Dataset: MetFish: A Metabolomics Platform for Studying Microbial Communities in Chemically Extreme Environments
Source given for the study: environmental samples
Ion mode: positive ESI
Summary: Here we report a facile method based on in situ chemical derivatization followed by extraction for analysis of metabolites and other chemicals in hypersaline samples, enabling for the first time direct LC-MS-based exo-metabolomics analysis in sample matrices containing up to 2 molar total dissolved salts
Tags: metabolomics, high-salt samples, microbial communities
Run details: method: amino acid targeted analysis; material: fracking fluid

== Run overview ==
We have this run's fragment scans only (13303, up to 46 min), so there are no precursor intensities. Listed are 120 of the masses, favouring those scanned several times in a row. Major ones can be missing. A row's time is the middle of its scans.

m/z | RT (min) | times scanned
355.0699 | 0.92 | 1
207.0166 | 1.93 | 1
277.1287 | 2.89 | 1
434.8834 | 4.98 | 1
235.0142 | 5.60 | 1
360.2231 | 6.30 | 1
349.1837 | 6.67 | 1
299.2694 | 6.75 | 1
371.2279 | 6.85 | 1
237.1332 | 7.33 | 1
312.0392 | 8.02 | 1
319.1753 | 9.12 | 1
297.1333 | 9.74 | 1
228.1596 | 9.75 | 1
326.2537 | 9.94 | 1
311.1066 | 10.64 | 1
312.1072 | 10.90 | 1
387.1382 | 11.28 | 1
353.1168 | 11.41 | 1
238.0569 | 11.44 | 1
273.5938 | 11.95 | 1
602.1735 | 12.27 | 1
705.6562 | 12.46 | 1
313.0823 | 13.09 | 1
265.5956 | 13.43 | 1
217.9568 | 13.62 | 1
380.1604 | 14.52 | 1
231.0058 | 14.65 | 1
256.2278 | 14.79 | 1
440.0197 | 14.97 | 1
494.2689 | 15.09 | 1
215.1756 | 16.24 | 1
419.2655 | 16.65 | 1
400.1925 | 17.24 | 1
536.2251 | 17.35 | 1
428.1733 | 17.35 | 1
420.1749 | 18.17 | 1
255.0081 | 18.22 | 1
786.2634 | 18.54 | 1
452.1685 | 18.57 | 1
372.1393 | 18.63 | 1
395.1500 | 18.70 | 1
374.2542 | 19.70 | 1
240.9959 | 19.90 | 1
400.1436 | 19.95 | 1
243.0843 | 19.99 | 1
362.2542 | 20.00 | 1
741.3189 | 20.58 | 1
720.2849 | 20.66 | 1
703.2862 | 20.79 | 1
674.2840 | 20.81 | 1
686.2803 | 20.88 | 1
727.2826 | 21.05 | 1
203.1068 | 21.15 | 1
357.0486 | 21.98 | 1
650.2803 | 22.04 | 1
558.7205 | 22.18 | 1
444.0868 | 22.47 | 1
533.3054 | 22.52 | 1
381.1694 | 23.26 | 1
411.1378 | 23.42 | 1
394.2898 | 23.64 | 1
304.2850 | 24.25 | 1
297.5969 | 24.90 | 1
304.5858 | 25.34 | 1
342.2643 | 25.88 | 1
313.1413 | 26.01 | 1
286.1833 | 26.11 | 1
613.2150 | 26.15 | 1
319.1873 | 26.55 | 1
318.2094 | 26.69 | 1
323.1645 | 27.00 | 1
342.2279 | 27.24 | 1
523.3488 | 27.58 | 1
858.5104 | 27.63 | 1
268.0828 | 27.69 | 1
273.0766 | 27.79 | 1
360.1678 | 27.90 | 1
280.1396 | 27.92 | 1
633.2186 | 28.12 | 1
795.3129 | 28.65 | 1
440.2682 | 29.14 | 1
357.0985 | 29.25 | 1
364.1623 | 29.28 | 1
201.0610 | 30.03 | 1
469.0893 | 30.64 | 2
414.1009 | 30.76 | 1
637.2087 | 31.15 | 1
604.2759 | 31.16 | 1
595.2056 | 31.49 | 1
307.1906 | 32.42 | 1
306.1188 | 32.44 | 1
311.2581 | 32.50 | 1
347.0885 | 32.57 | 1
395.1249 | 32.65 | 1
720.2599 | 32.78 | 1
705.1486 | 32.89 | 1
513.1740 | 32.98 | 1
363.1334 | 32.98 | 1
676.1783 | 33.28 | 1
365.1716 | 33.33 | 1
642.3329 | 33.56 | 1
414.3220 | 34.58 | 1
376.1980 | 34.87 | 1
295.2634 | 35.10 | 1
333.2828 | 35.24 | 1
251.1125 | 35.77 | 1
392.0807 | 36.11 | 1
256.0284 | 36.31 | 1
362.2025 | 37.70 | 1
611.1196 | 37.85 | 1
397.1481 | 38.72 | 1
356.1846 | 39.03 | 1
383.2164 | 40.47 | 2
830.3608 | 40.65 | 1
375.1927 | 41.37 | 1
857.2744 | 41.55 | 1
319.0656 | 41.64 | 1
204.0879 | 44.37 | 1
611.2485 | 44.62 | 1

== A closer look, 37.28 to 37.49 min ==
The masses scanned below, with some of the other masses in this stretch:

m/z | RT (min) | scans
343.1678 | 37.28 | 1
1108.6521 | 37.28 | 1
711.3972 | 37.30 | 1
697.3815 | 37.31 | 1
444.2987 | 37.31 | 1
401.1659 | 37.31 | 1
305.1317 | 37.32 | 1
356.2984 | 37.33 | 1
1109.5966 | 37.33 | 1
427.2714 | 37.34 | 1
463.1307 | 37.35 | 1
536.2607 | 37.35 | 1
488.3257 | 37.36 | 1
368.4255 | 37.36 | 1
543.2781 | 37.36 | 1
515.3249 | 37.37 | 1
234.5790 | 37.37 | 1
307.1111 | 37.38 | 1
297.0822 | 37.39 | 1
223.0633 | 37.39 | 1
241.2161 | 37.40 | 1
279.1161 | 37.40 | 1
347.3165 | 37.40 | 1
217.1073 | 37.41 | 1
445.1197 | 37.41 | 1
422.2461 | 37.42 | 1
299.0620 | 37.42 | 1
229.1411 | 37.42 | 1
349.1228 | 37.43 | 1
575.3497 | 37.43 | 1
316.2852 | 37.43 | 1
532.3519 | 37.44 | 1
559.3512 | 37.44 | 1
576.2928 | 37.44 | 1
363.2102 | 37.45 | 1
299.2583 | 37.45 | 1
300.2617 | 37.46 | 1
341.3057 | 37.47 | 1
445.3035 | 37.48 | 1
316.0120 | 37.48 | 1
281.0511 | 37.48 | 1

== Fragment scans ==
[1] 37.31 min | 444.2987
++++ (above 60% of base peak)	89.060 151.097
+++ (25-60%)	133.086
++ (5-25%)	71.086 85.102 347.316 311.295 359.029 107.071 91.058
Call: C20H46NO7S+; most likely C20H42O7S as [M+NH4]+. No structure assigned.
Assigned peaks:
  347.316 C20H43O4+ (loss of H3NO3S)
  151.097 C6H15O4+
  133.086 C6H13O3+
  107.071 C4H11O3+
  91.058 C4H11S+
  89.060 C4H9O2+
  85.102 C6H13+
  71.086 C5H11+
Chance of each structure for C20H42O7S [M+NH4]+:
  2-[2-(2-tetradecoxyethoxy)ethoxy]ethyl hydrogen sulfate, CCCCCCCCCCCCCCOCCOCCOCCOS(=O)(=O)O, p=38%
  other, p=62%

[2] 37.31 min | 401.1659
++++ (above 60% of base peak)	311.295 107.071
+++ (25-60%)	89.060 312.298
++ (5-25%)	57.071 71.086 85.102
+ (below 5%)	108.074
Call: By mass alone: 107.071 C4H11O3+, 89.060 C4H9O2+, 85.102 C6H13+, 71.086 C5H11+, 57.071 C4H9+. Commonly read as 89.060 (polyethylene glycol unit), though other structures fit.

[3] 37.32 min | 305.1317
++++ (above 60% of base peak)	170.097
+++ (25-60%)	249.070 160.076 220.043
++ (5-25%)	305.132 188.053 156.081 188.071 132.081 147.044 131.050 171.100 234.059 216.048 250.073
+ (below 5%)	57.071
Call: Ion formula probably C16H21N2O2S+.
Assigned peaks:
  305.132 precursor
  249.070 C12H13N2O2S+ (loss of C4H8)
  234.059 C12H12NO2S+ (loss of C4H9N)
  220.043 C11H10NO2S+ (loss of C5H11N)
  216.048 C12H10NOS+ (loss of C4H11NO)
  188.071 C11H10NO2+
  188.053 C11H10NS+
  160.076 C10H10NO+
  156.081 C11H10N+
  147.044 C9H7O2+
  132.081 C9H10N+
  131.050 C9H7O+
  57.071 C4H9+
Chance of each structure for C16H20N2O2S [M+H]+:
  N,N-dimethyl-5-pyrrolidin-1-ylsulfonylnaphthalen-1-amine, CN(C)c1cccc2c(S(=O)(=O)N3CCCC3)cccc12, p=13%
  other, p=87%

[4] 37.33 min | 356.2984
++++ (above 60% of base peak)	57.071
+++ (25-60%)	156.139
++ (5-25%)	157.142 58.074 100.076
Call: Level 4: C21H41NOS | [M+H]+.
Assigned peaks:
  156.139 C9H18NO+
  100.076 C5H10NO+
  57.071 C4H9+

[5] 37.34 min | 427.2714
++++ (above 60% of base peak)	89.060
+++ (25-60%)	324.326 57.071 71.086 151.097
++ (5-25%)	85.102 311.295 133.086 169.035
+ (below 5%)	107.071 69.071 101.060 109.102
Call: Tentatively 2-[2-(2-tetradecoxyethoxy)ethoxy]ethyl hydrogen sulfate, CCCCCCCCCCCCCCOCCOCCOCCOS(=O)(=O)O or a related isomer (C20H42O7S, [M+H]+).
Assigned peaks:
  169.035 C4H9O7+
  151.097 C6H15O4+
  133.086 C6H13O3+
  109.102 C8H13+
  107.071 C4H11O3+
  101.060 C5H9O2+
  89.060 C4H9O2+
  85.102 C6H13+
  71.086 C5H11+
  69.071 C5H9+
  57.071 C4H9+
Chance of each structure for C20H42O7S [M+H]+:
  2-[2-(2-tetradecoxyethoxy)ethoxy]ethyl hydrogen sulfate, CCCCCCCCCCCCCCOCCOCCOCCOS(=O)(=O)O, p=43%
  other, p=57%

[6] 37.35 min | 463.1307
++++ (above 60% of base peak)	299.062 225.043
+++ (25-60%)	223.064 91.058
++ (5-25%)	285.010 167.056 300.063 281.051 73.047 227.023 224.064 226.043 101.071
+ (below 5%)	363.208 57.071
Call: C23H25F3N2O5S, [M+H-2H2O]+, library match (level 2). SMILES CC1CN(c2ccc(OC(F)(F)F)cc2)CC(C)N1S(=O)(=O)c1cccc2c1CC(C(=O)O)C2.
Assigned peaks:
  299.062 C16H13NO3S+•
  281.051 C16H11NO2S+•
  91.058 C4H11S+

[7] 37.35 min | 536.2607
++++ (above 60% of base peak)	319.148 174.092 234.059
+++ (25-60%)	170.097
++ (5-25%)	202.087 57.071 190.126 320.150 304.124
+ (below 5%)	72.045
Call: By mass alone: 57.071 C4H9+.

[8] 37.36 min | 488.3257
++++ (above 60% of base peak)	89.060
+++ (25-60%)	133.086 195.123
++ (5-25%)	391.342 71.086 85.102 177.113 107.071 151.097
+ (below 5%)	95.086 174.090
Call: Tentatively CCCCCCCCCCCCCCOCCOCCOCCOCCOS(=O)(=O)O or a related isomer (C22H46O8S, [M+NH4]+).
Assigned peaks:
  195.123 C8H19O5+
  177.113 C8H17O4+
  151.097 C6H15O4+
  133.086 C6H13O3+
  107.071 C4H11O3+
  95.086 C7H11+
  89.060 C4H9O2+
  85.102 C6H13+
  71.086 C5H11+
Chance of each structure for C22H46O8S [M+NH4]+:
  CCCCCCCCCCCCCCOCCOCCOCCOCCOS(=O)(=O)O, p=37%
  other, p=63%

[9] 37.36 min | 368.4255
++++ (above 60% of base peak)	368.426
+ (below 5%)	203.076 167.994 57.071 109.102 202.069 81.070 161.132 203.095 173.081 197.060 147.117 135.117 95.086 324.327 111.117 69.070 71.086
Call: By mass alone: 147.117 C11H15+, 135.117 C10H15+, 111.117 C8H15+, 109.102 C8H13+, 95.086 C7H11+, 81.070 C6H9+, 71.086 C5H11+, 69.070 C5H9+, 57.071 C4H9+.

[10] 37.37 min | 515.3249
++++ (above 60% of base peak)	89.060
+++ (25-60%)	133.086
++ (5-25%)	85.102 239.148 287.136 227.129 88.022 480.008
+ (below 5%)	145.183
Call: Tentatively CCCCCCCCCCCCCCOCCOCCOCCOCCOCCOS(=O)(=O)O or a related isomer (C24H50O9S, [M+H]+).
Assigned peaks:
  287.136 C10H23O9+
  239.148 C14H23OS+
  227.129 C12H19O4+
  133.086 C6H13O3+
  89.060 C4H9O2+
  85.102 C6H13+
Chance of each structure for C24H50O9S [M+H]+:
  CCCCCCCCCCCCCCOCCOCCOCCOCCOCCOS(=O)(=O)O, p=36%
  other, p=64%

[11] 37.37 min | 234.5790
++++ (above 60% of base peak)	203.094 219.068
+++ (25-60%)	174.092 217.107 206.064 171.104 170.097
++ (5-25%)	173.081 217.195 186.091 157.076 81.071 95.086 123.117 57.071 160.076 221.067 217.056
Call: No confident match or formula.

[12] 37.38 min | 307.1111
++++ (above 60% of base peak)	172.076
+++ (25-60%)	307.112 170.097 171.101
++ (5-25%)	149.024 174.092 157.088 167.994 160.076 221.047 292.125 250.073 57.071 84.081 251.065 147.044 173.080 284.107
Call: Ion formula probably C15H19N2O3S+.
Assigned peaks:
  307.112 precursor
  172.076 C11H10NO+
  160.076 C10H10NO+
  149.024 C8H5O3+
  147.044 C9H7O2+
  84.081 C5H10N+
  57.071 C4H9+

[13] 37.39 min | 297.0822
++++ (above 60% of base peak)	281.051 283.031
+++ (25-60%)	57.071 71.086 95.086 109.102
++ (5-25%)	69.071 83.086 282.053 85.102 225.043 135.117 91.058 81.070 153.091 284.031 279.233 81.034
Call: By mass alone: 95.086 C7H11+, 85.102 C6H13+, 83.086 C6H11+, 81.070 C6H9+, 81.034 C5H5O+, 71.086 C5H11+, 69.071 C5H9+, 57.071 C4H9+.

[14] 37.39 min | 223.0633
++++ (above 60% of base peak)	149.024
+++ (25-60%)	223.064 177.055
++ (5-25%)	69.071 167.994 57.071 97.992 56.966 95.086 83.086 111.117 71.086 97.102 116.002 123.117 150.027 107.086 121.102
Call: By mass alone: 107.086 C8H11+, 97.102 C7H13+, 95.086 C7H11+, 83.086 C6H11+, 71.086 C5H11+, 69.071 C5H9+, 57.071 C4H9+.

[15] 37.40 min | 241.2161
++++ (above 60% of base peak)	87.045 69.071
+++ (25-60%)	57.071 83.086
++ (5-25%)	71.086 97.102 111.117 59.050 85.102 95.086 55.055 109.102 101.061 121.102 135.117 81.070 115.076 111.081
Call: C15H29O2+; most likely C15H28O2 as [M+H]+. No structure assigned.
Assigned peaks:
  121.102 C9H13+
  115.076 C6H11O2+
  111.117 C8H15+
  111.081 C7H11O+
  109.102 C8H13+
  101.061 C5H9O2+
  97.102 C7H13+
  95.086 C7H11+
  87.045 C4H7O2+
  85.102 C6H13+
  83.086 C6H11+
  81.070 C6H9+
  71.086 C5H11+
  69.071 C5H9+
  59.050 C3H7O+
  57.071 C4H9+
  55.055 C4H7+

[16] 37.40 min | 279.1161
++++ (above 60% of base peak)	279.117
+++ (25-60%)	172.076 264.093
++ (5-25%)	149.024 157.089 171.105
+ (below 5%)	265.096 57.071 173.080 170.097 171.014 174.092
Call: Tentatively 5-(dimethylamino)-N,N-dimethylnaphthalene-1-sulfonamide, CN(C)c1cccc2c(S(=O)(=O)N(C)C)cccc12 or a related isomer (C14H18N2O2S, [M+H]+).
Assigned peaks:
  279.117 precursor
  264.093 C13H16N2O2S+•
  172.076 C11H10NO+
  157.089 C11H11N+•
  57.071 C4H9+
Chance of each structure for C14H18N2O2S [M+H]+:
  5-(dimethylamino)-N,N-dimethylnaphthalene-1-sulfonamide, CN(C)c1cccc2c(S(=O)(=O)N(C)C)cccc12, p=17%
  5-(dimethylamino)-N-ethylnaphthalene-1-sulfonamide, CCNS(=O)(=O)c1cccc2c(N(C)C)cccc12, p=17%
  other, p=66%

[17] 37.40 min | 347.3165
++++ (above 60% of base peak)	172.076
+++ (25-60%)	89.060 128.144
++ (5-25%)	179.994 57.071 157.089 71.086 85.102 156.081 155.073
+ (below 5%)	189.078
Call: C20H43O4+; most likely C20H42O4 as [M+H]+. No structure assigned. Much of the strong signal is not assigned to this ion.

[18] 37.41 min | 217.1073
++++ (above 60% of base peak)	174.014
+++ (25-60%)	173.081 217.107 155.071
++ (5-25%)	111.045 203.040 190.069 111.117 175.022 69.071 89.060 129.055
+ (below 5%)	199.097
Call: Ion formula probably C10H17O5+. This spectrum alone may not be enough to confirm it.

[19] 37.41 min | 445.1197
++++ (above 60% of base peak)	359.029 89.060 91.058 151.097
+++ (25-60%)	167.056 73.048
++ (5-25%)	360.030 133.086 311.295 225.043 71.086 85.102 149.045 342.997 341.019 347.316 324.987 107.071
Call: Likely siloxane background ion.

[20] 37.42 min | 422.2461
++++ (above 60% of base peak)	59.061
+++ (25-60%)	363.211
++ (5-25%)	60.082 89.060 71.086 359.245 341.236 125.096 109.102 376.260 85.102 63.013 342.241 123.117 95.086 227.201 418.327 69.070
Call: By mass alone: 123.117 C9H15+, 109.102 C8H13+, 95.086 C7H11+, 89.060 C4H9O2+, 85.102 C6H13+, 71.086 C5H11+, 69.070 C5H9+, 60.082 C3H10N+, 59.061 C2H7N2+. Commonly read as 89.060 (polyethylene glycol unit), though other structures fit.

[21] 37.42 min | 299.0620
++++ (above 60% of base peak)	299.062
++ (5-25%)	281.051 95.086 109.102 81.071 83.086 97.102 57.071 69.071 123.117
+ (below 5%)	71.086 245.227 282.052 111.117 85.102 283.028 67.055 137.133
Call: By mass alone: 97.102 C7H13+, 95.086 C7H11+, 85.102 C6H13+, 83.086 C6H11+, 81.071 C6H9+, 71.086 C5H11+, 69.071 C5H9+, 67.055 C5H7+, 57.071 C4H9+.

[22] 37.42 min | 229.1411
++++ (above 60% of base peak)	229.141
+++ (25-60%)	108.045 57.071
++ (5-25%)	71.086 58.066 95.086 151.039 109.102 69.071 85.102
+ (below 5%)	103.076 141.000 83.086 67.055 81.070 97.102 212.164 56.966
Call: C10H22NaO4+; most likely C10H22O4 as [M+Na]+. No structure assigned.
Assigned peaks:
  229.141 precursor
  109.102 C8H13+
  103.076 C5H11O2+
  97.102 C7H13+
  95.086 C7H11+
  85.102 C6H13+
  83.086 C6H11+
  81.070 C6H9+
  71.086 C5H11+
  69.071 C5H9+
  67.055 C5H7+
  57.071 C4H9+

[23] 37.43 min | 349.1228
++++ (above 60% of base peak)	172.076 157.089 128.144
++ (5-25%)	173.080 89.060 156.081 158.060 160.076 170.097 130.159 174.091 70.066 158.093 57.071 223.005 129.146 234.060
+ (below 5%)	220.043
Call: C17H21N2O4S+; most likely C17H20N2O4S as [M+H]+. No structure assigned.
Assigned peaks:
  234.060 C12H12NO2S+
  172.076 C11H10NO+
  160.076 C10H10NO+
  158.060 C10H8NO+
  157.089 C11H11N+•
  156.081 C11H10N+
  70.066 C4H8N+
  57.071 C4H9+
Chance of each structure for C17H20N2O4S [M+H]+:
  CN(C)c1cccc2c(S(=O)(=O)N3CCCC3C(=O)O)cccc12, p=41%
  CCN1C(=O)SC(=Cc2ccc(N3CCOCC3)cc2CO)C1=O (in silico), p=4%
  other, p=55%

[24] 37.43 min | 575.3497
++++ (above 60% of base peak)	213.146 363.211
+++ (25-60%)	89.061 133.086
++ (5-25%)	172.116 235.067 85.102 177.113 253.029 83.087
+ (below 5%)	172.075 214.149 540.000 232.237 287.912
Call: By mass alone: 89.061 C4H9O2+, 85.102 C6H13+, 83.087 C6H11+. Commonly read as 89.061 (polyethylene glycol unit), though other structures fit.

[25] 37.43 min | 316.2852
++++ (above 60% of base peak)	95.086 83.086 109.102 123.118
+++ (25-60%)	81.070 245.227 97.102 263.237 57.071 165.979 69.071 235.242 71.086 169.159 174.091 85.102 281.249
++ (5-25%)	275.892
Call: C18H38NO3+; most likely C18H34O3 as [M+NH4]+. No structure assigned.
Assigned peaks:
  281.249 C18H33O2+ (loss of H2O + NH3)
  245.227 C18H29+
  169.159 C11H21O+
  123.118 C9H15+
  109.102 C8H13+
  97.102 C7H13+
  95.086 C7H11+
  85.102 C6H13+
  83.086 C6H11+
  81.070 C6H9+
  71.086 C5H11+
  69.071 C5H9+
  57.071 C4H9+

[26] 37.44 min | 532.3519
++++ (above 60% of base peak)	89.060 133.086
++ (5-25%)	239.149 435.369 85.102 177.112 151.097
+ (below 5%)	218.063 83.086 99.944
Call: Tentatively CCCCCCCCCCCCCCOCCOCCOCCOCCOCCOS(=O)(=O)O or a related isomer (C24H50O9S, [M+NH4]+).
Assigned peaks:
  435.369 C24H51O6+ (loss of H3NO3S)
  177.112 C8H17O4+
  151.097 C6H15O4+
  133.086 C6H13O3+
  89.060 C4H9O2+
  85.102 C6H13+
  83.086 C6H11+

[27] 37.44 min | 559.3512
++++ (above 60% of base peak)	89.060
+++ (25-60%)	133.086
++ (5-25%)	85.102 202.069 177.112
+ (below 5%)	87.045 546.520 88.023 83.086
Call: Tentatively CCCCCCCCCCCCCCOCCOCCOCCOCCOCCOCCOS(=O)(=O)O or a related isomer (C26H54O10S, [M+H]+).
Assigned peaks:
  177.112 C8H17O4+
  133.086 C6H13O3+
  89.060 C4H9O2+
  87.045 C4H7O2+
  85.102 C6H13+
  83.086 C6H11+

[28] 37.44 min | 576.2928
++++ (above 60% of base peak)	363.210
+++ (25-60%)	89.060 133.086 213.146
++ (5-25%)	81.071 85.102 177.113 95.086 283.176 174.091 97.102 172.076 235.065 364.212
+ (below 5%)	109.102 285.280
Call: By mass alone: 133.086 C6H13O3+, 97.102 C7H13+, 95.086 C7H11+, 89.060 C4H9O2+, 85.102 C6H13+, 81.071 C6H9+. Commonly read as 133.086 (polyethylene glycol unit), 89.060 (polyethylene glycol unit), though other structures fit.

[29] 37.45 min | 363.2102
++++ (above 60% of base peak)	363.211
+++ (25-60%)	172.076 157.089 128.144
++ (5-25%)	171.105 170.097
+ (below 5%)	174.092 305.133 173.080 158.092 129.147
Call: Tentatively N,N-dibutyl-5-(dimethylamino)naphthalene-1-sulfonamide, CCCCN(CCCC)S(=O)(=O)c1cccc2c(N(C)C)cccc12 or a related isomer (C20H30N2O2S, [M+H]+).
Assigned peaks:
  363.211 precursor
  305.133 C16H21N2O2S+ (loss of C4H10)
  172.076 C11H10NO+
  157.089 C11H11N+•
  128.144 C8H18N+
Chance of each structure for C20H30N2O2S [M+H]+:
  N,N-dibutyl-5-(dimethylamino)naphthalene-1-sulfonamide, CCCCN(CCCC)S(=O)(=O)c1cccc2c(N(C)C)cccc12, p=22%
  5-(dimethylamino)-N-octylnaphthalene-1-sulfonamide, CCCCCCCCNS(=O)(=O)c1cccc2c(N(C)C)cccc12, p=8%
  other, p=70%

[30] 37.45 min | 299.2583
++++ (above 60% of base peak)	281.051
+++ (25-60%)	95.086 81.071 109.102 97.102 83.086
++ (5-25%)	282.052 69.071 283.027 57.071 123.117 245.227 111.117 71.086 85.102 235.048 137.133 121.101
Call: C18H35O3+; most likely C18H34O3 as [M+H]+. No structure assigned. Class: Fatty Acyls.
Assigned peaks:
  245.227 C18H29+ (loss of 3 H2O)
  137.133 C10H17+
  123.117 C9H15+
  121.101 C9H13+
  111.117 C8H15+
  109.102 C8H13+
  97.102 C7H13+
  95.086 C7H11+
  85.102 C6H13+
  83.086 C6H11+
  81.071 C6H9+
  71.086 C5H11+
  69.071 C5H9+
  57.071 C4H9+
Chance of each structure for C18H34O3 [M+H]+:
  9-Oxooctadecanoic acid, CCCCCCCCCC(=O)CCCCCCCC(=O)O, p=46%
  10-Oxooctadecanoic acid, CCCCCCCCC(=O)CCCCCCCCC(=O)O, p=5%
  FA 18:1+1O, CCCCCCCCC1OC1CCCCCCCC(=O)O, p=4%
  other, p=45%

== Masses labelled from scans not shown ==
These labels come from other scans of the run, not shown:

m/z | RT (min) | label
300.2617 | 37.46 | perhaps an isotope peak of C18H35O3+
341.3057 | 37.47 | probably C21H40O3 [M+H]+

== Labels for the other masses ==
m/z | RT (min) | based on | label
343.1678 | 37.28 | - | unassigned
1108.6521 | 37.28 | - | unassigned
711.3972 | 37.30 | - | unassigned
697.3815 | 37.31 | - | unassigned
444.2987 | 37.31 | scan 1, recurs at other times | probably C20H42O7S [M+NH4]+ (perhaps background, or a peak's tail)
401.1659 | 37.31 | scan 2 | unassigned
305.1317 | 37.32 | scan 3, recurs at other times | tentatively C16H21N2O2S+ (perhaps background, or a peak's tail)
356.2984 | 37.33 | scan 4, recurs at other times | probably C21H41NOS [M+H]+ (perhaps background, or a peak's tail)
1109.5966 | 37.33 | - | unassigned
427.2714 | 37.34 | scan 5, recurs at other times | tentatively 2-[2-(2-tetradecoxyethoxy)ethoxy]ethyl hydrogen sulfate or an isomer, C20H42O7S [M+H]+, usually a lab contaminant (perhaps background, or a peak's tail)
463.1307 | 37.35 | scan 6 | putatively CC1CN(c2ccc(OC(F)(F)F)cc2)CC(C)N1S(=O)(=O)c1cccc2c1CC(C(=O)O)C2, C23H25F3N2O5S [M+H-2H2O]+
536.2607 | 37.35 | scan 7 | unassigned
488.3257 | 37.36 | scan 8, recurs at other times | tentatively CCCCCCCCCCCCCCOCCOCCOCCOCCOS(=O)(=O)O or an isomer, C22H46O8S [M+NH4]+, usually a lab contaminant (perhaps background, or a peak's tail)
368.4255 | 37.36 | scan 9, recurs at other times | unassigned (perhaps background, or a peak's tail)
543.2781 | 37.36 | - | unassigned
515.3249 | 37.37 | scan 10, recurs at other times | tentatively CCCCCCCCCCCCCCOCCOCCOCCOCCOCCOS(=O)(=O)O or an isomer, C24H50O9S [M+H]+, usually a lab contaminant (perhaps background, or a peak's tail)
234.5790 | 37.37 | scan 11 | unassigned
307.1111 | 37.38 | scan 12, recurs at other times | tentatively C15H19N2O3S+ (perhaps background, or a peak's tail)
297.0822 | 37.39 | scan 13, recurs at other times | unassigned (perhaps background, or a peak's tail)
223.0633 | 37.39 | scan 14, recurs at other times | unassigned (perhaps background, or a peak's tail)
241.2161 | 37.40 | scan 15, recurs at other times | probably C15H28O2 [M+H]+ (perhaps background, or a peak's tail)
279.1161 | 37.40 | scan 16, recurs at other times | tentatively 5-(dimethylamino)-N,N-dimethylnaphthalene-1-sulfonamide or an isomer, C14H18N2O2S [M+H]+ (perhaps background, or a peak's tail)
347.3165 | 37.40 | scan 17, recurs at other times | probably C20H42O4 [M+H]+ (the spectrum may be mixed) (perhaps background, or a peak's tail)
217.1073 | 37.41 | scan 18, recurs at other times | tentatively C10H17O5+ (perhaps background, or a peak's tail)
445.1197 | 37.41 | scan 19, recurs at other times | probably a siloxane background ion (perhaps background, or a peak's tail)
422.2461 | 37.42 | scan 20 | unassigned
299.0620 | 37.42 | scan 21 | unassigned
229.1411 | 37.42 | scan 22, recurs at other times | probably C10H22O4 [M+Na]+ (perhaps background, or a peak's tail)
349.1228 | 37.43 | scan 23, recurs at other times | probably C17H20N2O4S [M+H]+ (perhaps background, or a peak's tail)
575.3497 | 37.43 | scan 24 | unassigned
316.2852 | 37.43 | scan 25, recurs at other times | probably C18H34O3 [M+NH4]+ (perhaps background, or a peak's tail)
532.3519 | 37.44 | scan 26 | tentatively CCCCCCCCCCCCCCOCCOCCOCCOCCOCCOS(=O)(=O)O or an isomer, C24H50O9S [M+NH4]+, usually a lab contaminant
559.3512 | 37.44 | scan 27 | tentatively CCCCCCCCCCCCCCOCCOCCOCCOCCOCCOCCOS(=O)(=O)O or an isomer, C26H54O10S [M+H]+, usually a lab contaminant
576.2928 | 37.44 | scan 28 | unassigned
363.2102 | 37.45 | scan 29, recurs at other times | tentatively N,N-dibutyl-5-(dimethylamino)naphthalene-1-sulfonamide or an isomer, C20H30N2O2S [M+H]+ (perhaps background, or a peak's tail)
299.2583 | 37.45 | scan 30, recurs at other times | probably C18H34O3 [M+H]+ (perhaps background, or a peak's tail)
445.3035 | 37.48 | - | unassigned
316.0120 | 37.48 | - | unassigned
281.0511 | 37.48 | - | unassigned